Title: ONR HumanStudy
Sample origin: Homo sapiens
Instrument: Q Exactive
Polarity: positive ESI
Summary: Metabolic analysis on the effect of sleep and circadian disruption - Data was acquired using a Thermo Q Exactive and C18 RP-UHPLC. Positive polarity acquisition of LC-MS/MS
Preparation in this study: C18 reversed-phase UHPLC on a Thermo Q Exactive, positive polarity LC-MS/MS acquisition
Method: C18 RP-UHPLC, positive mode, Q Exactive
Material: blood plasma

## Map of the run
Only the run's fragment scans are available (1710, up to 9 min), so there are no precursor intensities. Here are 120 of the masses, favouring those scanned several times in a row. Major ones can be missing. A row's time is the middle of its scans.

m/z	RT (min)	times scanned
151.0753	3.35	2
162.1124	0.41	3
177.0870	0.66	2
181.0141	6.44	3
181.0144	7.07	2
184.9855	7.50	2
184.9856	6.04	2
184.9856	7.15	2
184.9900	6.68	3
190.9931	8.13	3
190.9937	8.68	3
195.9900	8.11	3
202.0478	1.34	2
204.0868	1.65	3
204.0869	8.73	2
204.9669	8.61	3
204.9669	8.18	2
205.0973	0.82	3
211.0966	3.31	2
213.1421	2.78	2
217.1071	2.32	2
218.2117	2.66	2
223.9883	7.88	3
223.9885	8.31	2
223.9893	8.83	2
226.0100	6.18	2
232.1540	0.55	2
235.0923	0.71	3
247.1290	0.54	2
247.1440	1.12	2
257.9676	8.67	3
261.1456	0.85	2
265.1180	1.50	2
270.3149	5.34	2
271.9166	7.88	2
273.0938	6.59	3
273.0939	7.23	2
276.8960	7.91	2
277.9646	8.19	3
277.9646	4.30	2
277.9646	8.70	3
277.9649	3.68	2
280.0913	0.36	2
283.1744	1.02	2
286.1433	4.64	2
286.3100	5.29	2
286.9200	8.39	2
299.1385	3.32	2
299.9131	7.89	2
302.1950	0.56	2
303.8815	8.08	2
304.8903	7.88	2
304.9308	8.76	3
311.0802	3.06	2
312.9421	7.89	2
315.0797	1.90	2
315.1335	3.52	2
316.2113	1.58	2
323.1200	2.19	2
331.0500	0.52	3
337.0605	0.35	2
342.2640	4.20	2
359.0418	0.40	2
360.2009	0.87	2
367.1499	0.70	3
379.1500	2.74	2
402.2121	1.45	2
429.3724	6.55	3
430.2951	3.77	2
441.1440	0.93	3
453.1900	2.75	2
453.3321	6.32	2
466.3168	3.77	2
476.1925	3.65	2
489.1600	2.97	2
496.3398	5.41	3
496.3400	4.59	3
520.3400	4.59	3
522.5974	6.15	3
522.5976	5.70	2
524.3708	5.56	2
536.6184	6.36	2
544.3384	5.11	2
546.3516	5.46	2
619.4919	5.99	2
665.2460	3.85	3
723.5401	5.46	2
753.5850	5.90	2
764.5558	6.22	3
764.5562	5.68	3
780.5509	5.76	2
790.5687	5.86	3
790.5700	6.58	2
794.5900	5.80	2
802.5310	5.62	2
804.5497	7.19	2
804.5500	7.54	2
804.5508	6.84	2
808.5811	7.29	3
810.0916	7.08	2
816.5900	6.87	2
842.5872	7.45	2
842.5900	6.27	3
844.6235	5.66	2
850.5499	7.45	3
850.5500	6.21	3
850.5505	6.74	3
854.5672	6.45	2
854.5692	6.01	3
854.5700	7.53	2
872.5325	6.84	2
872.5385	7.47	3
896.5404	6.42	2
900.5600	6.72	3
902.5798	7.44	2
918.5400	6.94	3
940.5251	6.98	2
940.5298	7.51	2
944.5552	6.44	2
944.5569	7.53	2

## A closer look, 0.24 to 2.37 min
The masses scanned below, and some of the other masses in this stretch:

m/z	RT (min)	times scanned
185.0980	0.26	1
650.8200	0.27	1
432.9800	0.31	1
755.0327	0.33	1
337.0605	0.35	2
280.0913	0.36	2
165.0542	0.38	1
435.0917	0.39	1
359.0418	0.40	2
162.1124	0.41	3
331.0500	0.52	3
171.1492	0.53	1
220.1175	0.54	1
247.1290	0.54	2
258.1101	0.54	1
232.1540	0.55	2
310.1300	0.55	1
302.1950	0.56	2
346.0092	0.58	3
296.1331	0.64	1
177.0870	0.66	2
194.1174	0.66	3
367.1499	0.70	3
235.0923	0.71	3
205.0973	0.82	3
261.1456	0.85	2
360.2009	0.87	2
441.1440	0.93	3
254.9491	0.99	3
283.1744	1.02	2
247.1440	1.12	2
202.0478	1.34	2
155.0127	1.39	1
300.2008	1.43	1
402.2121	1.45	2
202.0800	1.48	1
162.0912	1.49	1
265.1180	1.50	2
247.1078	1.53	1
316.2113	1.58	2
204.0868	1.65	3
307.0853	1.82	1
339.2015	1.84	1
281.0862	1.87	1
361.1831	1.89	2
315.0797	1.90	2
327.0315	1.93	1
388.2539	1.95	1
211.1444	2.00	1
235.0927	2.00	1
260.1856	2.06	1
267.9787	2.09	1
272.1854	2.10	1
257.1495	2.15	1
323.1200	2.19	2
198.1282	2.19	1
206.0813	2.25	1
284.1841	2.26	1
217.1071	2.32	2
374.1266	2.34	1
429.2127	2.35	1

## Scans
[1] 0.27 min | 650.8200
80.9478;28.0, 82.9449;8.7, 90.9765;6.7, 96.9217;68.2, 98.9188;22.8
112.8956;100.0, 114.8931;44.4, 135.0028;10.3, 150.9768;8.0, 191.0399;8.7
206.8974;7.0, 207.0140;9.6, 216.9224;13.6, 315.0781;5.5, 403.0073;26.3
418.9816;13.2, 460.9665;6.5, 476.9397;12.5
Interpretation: Likely inorganic or metal-containing ion.

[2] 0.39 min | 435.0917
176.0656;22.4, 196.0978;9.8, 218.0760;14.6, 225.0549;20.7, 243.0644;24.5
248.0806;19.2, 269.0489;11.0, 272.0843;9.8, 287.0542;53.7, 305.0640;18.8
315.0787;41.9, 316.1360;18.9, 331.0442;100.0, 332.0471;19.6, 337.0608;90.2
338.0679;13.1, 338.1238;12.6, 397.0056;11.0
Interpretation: Candidate ion formulas, none certain: C14H20N4O10P+, score 0.08.

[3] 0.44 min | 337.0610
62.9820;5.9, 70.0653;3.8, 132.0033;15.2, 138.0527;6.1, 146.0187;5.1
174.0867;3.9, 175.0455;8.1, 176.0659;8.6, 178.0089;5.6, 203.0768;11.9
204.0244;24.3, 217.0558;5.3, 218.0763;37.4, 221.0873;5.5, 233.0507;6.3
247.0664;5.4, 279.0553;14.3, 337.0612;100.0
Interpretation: By mass alone: 70.0653 C4H8N+.

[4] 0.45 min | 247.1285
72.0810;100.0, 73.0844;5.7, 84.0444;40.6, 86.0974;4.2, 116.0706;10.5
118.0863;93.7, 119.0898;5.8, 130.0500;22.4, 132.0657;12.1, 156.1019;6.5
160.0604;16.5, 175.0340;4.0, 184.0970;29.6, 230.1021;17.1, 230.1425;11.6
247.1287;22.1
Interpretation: Tentatively gamma-glutamylvaline, CC(C)C(NC(=O)CCC(N)C(=O)O)C(=O)O (C10H18N2O5, [M+H]+). Class: Carboxylic acids and derivatives.
Peaks:
- 247.1287: C10H19N2O5+ precursor
- 230.1021: C10H16NO5+
- 184.0970: C9H14NO3+
- 175.0340: C5H7N2O5+
- 160.0604: C6H10NO4+
- 156.1019: C8H14NO2+
- 132.0657: C5H10NO3+
- 130.0500: C5H8NO3+
- 118.0863: C5H12NO2+
- 116.0706: C5H10NO2+
- 86.0974: C5H12N+
- 84.0444: C4H6NO+
- 72.0810: C4H10N+
Candidates for C10H18N2O5 [M+H]+, with the chance of each:
- gamma-glutamylvaline, CC(C)C(NC(=O)CCC(N)C(=O)O)C(=O)O: 0.69
- 2-amino-5-[[(1S)-1-carboxybutyl]amino]-5-oxopentanoic acid, CCCC(NC(=O)CCC(N)C(=O)O)C(=O)O: 0.04
- other: 0.27

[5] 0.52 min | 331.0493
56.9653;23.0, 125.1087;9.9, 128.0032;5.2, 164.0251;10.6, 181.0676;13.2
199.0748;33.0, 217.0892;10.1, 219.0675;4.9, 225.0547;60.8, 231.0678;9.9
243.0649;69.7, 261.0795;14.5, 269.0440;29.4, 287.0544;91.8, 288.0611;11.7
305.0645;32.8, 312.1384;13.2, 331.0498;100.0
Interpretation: Reads as calcium adduct ion (CaC15H15O6+).

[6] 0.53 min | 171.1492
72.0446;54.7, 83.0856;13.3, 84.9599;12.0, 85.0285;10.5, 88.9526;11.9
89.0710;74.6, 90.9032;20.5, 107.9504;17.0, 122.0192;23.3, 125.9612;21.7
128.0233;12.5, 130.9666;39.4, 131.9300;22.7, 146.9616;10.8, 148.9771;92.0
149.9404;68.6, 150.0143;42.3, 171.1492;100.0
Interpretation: Ion formula probably C9H19N2O+. A better scan would help confirm this. Much of the strong signal is not assigned to this ion.

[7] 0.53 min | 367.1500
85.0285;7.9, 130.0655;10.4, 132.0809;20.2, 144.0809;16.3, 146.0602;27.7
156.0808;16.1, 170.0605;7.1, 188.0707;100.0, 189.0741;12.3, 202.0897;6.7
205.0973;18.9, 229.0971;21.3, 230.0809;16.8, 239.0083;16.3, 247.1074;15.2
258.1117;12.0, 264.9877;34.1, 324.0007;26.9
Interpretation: Tentatively Tryptophan 2-C-mannoside, NC(Cc1c(C2OC(CO)C(O)C(O)C2O)[nH]c2ccccc12)C(=O)O (C17H22N2O7, [M+H]+).
Peaks:
- 258.1117: C15H16NO3+
- 247.1074: C13H15N2O3+
- 230.0809: C13H12NO3+
- 229.0971: C13H13N2O2+
- 205.0973: C11H13N2O2+
- 188.0707: C11H10NO2+
- 170.0605: C11H8NO+
- 156.0808: C11H10N+
- 146.0602: C9H8NO+
- 144.0809: C10H10N+
- 132.0809: C9H10N+
- 130.0655: C9H8N+
- 85.0285: C4H5O2+
Candidates for C17H22N2O7 [M+H]+, with the chance of each:
- Tryptophan 2-C-mannoside, NC(Cc1c(C2OC(CO)C(O)C(O)C2O)[nH]c2ccccc12)C(=O)O: 0.54
- 1-beta-D-Glucopyranosyl-L-tryptophan, NC(Cc1cn(C2OC(CO)C(O)C(O)C2O)c2ccccc12)C(=O)O: 0.17
- other: 0.29

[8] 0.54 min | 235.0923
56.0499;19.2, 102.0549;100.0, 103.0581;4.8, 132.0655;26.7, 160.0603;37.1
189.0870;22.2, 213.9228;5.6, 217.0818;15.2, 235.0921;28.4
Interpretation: [M+H]+ of C8H14N2O6, probably Ethylenediaminetriacetic acid, O=C(O)CNCCN(CC(=O)O)CC(=O)O. Class: Carboxylic acids and derivatives.
Peaks:
- 235.0921: C8H15N2O6+ precursor
- 217.0818: C8H13N2O5+
- 189.0870: C7H13N2O4+
- 160.0603: C6H10NO4+ (*CCN(CC(=O)O)CC(=O)O)
- 132.0655: C5H10NO3+
- 102.0549: C4H8NO2+ (*CCNCC(=O)O)
- 56.0499: C3H6N+
Candidates for C8H14N2O6 [M+H]+, with the chance of each:
- Ethylenediaminetriacetic acid, O=C(O)CNCCN(CC(=O)O)CC(=O)O: 0.71
- other: 0.29

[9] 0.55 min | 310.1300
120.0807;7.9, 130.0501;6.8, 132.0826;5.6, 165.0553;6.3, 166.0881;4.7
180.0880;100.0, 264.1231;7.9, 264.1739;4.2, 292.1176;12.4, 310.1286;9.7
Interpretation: By mass alone: 130.0501 C5H8NO3+, 120.0807 C8H10N+.

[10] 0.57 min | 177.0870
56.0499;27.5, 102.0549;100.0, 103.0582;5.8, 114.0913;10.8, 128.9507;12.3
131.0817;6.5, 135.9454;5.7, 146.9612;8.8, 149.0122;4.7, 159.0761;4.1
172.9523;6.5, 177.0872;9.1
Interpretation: Tentatively Ethylenediaminediacetic acid, O=C(O)CNCCNCC(=O)O (C6H12N2O4, [M+H]+). Class: Carboxylic acids and derivatives. A better scan would help confirm this.
Peaks:
- 177.0872: C6H13N2O4+ precursor
- 159.0761: C6H11N2O3+
- 131.0817: C5H11N2O2+
- 102.0549: C4H8NO2+
- 56.0499: C3H6N+
Candidates for C6H12N2O4 [M+H]+, with the chance of each:
- Ethylenediaminediacetic acid, O=C(O)CNCCNCC(=O)O: 0.57
- 2-amino-4-(2-aminoacetyl)oxybutanoic acid, NCC(=O)OCCC(N)C(=O)O: 0.05
- other: 0.38

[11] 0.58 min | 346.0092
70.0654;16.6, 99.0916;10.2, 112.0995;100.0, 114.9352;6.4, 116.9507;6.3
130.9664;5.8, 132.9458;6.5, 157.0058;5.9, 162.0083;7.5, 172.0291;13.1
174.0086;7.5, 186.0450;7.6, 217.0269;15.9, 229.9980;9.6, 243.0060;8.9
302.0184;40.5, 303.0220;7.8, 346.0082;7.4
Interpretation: Neutral losses: CO2 to 302.0184. By mass alone: 99.0916 C5H11N2+, 70.0654 C4H8N+. Commonly read as 70.0654 (proline immonium), though other structures fit.

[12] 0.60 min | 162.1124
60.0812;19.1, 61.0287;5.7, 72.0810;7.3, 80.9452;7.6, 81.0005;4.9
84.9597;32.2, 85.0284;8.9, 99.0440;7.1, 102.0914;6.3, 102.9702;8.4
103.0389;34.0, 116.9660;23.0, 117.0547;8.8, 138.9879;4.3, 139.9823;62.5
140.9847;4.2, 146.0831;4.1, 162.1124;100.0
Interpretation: The ion is C7H16NO3+.

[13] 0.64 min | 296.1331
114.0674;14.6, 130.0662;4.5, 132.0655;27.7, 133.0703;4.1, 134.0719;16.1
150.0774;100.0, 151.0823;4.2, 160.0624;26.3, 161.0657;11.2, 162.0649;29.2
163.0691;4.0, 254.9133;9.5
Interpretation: By mass alone: 132.0655 C5H10NO3+.

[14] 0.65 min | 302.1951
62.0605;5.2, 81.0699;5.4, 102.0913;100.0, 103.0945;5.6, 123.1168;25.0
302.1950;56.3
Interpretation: Tentatively CC1(C)CC(OC(=O)CCC(=O)O)CC(C)(C)N1CCO (C15H27NO5, [M+H]+).
Peaks:
- 302.1950: C15H28NO5+ precursor
- 123.1168: C9H15+
- 102.0913: C5H12NO+
- 81.0699: C6H9+
- 62.0605: C2H8NO+
Candidates for C15H27NO5 [M+H]+, with the chance of each:
- CC1(C)CC(OC(=O)CCC(=O)O)CC(C)(C)N1CCO: 0.66
- CC1(C)CC(O)CC(C)(C)N1CCOC(=O)CCC(=O)O: 0.05
- CCON1C(C)(C)CC(OC(=O)CCC(=O)O)CC1(C)C: 0.04
- CC(O)N1C(C)(C)CC(OC(=O)CCC(=O)O)CC1(C)C: 0.03
- other: 0.22

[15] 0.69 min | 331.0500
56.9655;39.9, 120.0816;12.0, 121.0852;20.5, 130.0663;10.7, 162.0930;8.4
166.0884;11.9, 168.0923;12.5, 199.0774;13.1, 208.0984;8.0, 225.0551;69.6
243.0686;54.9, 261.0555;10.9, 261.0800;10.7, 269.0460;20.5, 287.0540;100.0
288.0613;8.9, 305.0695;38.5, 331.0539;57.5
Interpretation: Reads as calcium adduct ion (CaC15H15O6+). A better scan would help confirm this.

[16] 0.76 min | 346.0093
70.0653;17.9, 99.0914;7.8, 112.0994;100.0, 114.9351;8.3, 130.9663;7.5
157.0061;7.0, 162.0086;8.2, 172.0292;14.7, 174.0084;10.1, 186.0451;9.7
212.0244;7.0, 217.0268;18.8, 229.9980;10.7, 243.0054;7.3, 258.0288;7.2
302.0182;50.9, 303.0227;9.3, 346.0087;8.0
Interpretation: Neutral losses: CO2 to 302.0182. By mass alone: 99.0914 C5H11N2+, 70.0653 C4H8N+. Commonly read as 70.0653 (proline immonium), though other structures fit.

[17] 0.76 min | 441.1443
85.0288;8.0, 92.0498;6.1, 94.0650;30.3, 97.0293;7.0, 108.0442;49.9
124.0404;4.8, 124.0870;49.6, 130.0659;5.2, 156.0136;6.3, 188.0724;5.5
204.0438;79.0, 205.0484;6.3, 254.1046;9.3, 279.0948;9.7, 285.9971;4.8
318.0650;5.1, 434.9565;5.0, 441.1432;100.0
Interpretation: [M+H]+ of C18H24N4O7S, probably Cc1cc(C)nc(NS(=O)(=O)c2ccc(NC3OC(CO)C(O)C(O)C3O)cc2)n1. Class: Benzene and substituted derivatives.
Peaks:
- 441.1432: C18H25N4O7S+ precursor
- 318.0650: C12H16NO7S+ (*S(=O)(=O)c1ccc(NC2OC(CO)C(O)C(O)C2O)cc1)
- 254.1046: C9H20NO5S+
- 156.0136: C2H6NO7+
- 130.0659: C9H8N+
- 124.0870: C6H10N3+ (*Nc1nc(C)cc(C)n1)
- 108.0442: C6H6NO+
- 97.0293: C5H5O2+
- 94.0650: C6H8N+
- 92.0498: C6H6N+
- 85.0288: C4H5O2+
Candidates for C18H24N4O7S [M+H]+, with the chance of each:
- Cc1cc(C)nc(NS(=O)(=O)c2ccc(NC3OC(CO)C(O)C(O)C3O)cc2)n1: 0.71
- other: 0.29

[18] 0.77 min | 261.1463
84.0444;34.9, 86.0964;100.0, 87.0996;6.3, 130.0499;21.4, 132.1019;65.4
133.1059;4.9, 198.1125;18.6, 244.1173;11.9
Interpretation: [M+H]+ of C11H20N2O5; a weak lead is gamma-Glutamylleucine, CC(C)CC(NC(=O)CCC(N)C(=O)O)C(=O)O or something close to it. Class: Carboxylic acids and derivatives.
Peaks:
- 244.1173: C11H18NO5+
- 198.1125: C10H16NO3+
- 132.1019: C6H14NO2+
- 130.0499: C5H8NO3+
- 86.0964: C5H12N+
- 84.0444: C4H6NO+

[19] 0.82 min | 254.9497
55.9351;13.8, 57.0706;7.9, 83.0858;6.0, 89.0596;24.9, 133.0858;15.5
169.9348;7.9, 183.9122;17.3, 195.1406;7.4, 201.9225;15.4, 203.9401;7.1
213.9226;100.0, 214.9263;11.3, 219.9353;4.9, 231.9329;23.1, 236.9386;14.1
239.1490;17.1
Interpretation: Likely inorganic or metal-containing ion.

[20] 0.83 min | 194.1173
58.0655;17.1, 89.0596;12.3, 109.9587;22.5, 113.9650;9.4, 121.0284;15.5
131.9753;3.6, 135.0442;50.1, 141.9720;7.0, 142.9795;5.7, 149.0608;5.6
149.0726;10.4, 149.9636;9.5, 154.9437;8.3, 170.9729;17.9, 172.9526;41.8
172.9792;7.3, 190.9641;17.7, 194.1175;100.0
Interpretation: Ion formula probably C11H16NO2+.

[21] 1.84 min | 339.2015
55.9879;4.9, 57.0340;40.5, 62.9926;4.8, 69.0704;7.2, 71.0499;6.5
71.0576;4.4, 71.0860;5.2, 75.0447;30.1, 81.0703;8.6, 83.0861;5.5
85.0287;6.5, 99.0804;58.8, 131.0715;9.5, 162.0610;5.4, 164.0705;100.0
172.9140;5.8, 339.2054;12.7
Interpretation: By mass alone: 85.0287 C4H5O2+, 83.0861 C6H11+, 81.0703 C6H9+, 75.0447 C3H7O2+, 71.0860 C5H11+, 71.0499 C4H7O+, 69.0704 C5H9+, 57.0340 C3H5O+. Candidate ion formulas, none certain: C16H27N4O4+, score 0.12.

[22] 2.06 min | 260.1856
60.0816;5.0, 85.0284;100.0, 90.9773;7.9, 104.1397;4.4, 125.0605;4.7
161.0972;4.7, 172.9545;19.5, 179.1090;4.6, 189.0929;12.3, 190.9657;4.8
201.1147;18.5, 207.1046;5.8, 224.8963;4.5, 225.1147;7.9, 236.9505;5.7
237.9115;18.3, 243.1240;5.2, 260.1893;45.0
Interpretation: The ion is C13H26NO4+.
Peaks:
- 125.0605: C7H9O2+
- 85.0284: C4H5O2+
- 60.0816: C3H10N+

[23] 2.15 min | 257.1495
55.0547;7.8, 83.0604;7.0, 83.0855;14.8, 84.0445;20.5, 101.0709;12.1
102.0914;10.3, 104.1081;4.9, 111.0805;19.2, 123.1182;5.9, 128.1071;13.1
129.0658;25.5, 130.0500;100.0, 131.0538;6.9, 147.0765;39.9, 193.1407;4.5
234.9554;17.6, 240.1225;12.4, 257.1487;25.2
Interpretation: C12H21N2O4+; most likely C12H20N2O4 as [M+H]+. No structure assigned. Class: Carboxylic acids and derivatives.
Peaks:
- 257.1487: C12H21N2O4+ precursor
- 240.1225: C12H18NO4+
- 147.0765: C5H11N2O3+
- 130.0500: C5H8NO3+
- 129.0658: C5H9N2O2+
- 128.1071: C7H14NO+
- 111.0805: C7H11O+
- 102.0914: C5H12NO+
- 101.0709: C4H9N2O+
- 84.0445: C4H6NO+
- 83.0855: C6H11+
- 83.0604: C4H7N2+
- 55.0547: C4H7+
Candidates for C12H20N2O4 [M+H]+, with the chance of each:
- N(2)-[(2E)-3-methylhex-2-enoyl]-glutamine, CCCC(C)=CC(=O)NC(CCC(N)=O)C(=O)O: 0.17
- 5-amino-2-(hept-2-enoylamino)-5-oxopentanoic acid, CCCCC=CC(=O)NC(CCC(N)=O)C(=O)O (in silico): 0.06
- other: 0.77

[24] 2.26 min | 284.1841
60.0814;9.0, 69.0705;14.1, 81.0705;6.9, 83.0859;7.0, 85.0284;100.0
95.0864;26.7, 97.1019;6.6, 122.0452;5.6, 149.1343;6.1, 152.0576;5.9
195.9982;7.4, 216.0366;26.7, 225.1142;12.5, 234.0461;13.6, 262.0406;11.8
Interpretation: The ion is C15H26NO4+. Class: Fatty Acyls.
Peaks:
- 122.0452: C3H8NO4+
- 97.1019: C7H13+
- 95.0864: C7H11+
- 85.0284: C4H5O2+
- 83.0859: C6H11+
- 81.0705: C6H9+
- 69.0705: C5H9+
- 60.0814: C3H10N+

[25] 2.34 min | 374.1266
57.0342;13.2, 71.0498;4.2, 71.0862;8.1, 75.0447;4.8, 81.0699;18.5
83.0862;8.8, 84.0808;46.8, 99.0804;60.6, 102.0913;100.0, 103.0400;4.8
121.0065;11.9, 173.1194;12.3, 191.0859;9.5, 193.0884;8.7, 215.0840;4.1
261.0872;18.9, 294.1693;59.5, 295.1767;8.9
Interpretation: C16H24NO7S+; most likely C16H23NO7S as [M+H]+. No structure assigned.
Peaks:
- 294.1693: C16H24NO4+
- 191.0859: C15H11+
- 173.1194: C12H15N+•
- 102.0913: C5H12NO+
- 99.0804: C6H11O+
- 84.0808: C5H10N+
- 83.0862: C6H11+
- 81.0699: C6H9+
- 75.0447: C3H7O2+
- 71.0862: C5H11+
- 71.0498: C4H7O+
- 57.0342: C3H5O+
Candidates for C16H23NO7S [M+H]+, with the chance of each:
- O=C(CCCCc1ccc(O)c(OS(=O)(=O)O)c1)N1CCC(O)CC1: 0.46
- O=C(CCCCc1ccc(O)c(OS(=O)(=O)O)c1)N1CCCC(O)C1 (in silico): 0.03
- other: 0.51

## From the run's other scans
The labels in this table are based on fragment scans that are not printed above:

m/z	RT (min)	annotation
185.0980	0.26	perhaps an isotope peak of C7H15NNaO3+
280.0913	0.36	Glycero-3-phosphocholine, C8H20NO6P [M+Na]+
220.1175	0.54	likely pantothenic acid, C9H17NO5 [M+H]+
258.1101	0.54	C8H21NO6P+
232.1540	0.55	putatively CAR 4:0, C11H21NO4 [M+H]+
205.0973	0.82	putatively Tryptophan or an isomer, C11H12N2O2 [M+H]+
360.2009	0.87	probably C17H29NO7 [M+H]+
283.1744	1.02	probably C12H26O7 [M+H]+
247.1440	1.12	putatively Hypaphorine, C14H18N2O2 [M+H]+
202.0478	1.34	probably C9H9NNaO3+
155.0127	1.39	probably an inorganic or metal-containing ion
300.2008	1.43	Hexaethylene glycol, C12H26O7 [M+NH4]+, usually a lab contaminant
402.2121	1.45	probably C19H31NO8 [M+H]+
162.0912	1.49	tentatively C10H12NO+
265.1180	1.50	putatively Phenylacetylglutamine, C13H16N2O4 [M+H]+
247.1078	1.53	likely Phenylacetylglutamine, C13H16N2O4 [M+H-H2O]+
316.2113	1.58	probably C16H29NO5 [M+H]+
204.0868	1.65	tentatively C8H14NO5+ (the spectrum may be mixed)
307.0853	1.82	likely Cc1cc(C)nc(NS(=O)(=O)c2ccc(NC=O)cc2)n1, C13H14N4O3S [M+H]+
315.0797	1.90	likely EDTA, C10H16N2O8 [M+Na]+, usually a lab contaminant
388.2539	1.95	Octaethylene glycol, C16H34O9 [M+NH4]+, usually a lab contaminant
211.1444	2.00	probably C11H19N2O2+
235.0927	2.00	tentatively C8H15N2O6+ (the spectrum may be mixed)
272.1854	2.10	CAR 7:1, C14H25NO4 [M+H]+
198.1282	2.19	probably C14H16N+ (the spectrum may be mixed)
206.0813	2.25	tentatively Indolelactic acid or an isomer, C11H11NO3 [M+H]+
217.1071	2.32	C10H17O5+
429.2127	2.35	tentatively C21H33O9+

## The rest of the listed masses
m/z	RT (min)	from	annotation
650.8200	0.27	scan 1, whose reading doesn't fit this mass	unknown
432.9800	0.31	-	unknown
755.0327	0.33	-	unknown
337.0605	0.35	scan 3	unknown
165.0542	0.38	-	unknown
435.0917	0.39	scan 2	unknown
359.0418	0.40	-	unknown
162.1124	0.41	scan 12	probably C7H16NO3+
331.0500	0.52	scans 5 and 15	probably a calcium adduct ion
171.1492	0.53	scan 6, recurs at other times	tentatively C9H19N2O+ (the spectrum may be mixed) (perhaps background, or a peak's tail)
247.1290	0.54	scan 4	tentatively gamma-glutamylvaline, C10H18N2O5 [M+H]+
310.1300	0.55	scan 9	unknown
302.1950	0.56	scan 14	tentatively CC1(C)CC(OC(=O)CCC(=O)O)CC(C)(C)N1CCO, C15H27NO5 [M+H]+, usually a lab contaminant
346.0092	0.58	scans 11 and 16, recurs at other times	unknown (perhaps background, or a peak's tail)
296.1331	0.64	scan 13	unknown
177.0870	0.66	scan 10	tentatively Ethylenediaminediacetic acid, C6H12N2O4 [M+H]+
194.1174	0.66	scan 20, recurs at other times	tentatively C11H16NO2+ (perhaps background, or a peak's tail)
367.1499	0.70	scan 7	tentatively Tryptophan 2-C-mannoside, C17H22N2O7 [M+H]+
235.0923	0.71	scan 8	likely Ethylenediaminetriacetic acid, C8H14N2O6 [M+H]+
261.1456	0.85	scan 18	tentatively gamma-Glutamylleucine or an isomer, C11H20N2O5 [M+H]+
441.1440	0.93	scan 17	likely Cc1cc(C)nc(NS(=O)(=O)c2ccc(NC3OC(CO)C(O)C(O)C3O)cc2)n1, C18H24N4O7S [M+H]+
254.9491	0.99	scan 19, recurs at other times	probably an inorganic or metal-containing ion (perhaps background, or a peak's tail)
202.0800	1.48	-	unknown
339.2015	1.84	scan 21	unknown
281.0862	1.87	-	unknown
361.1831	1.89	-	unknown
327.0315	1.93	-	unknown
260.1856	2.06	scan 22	C13H26NO4+
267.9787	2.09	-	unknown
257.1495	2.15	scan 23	probably C12H20N2O4 [M+H]+
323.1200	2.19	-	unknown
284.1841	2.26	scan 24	C15H26NO4+
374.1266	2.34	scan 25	probably C16H23NO7S [M+H]+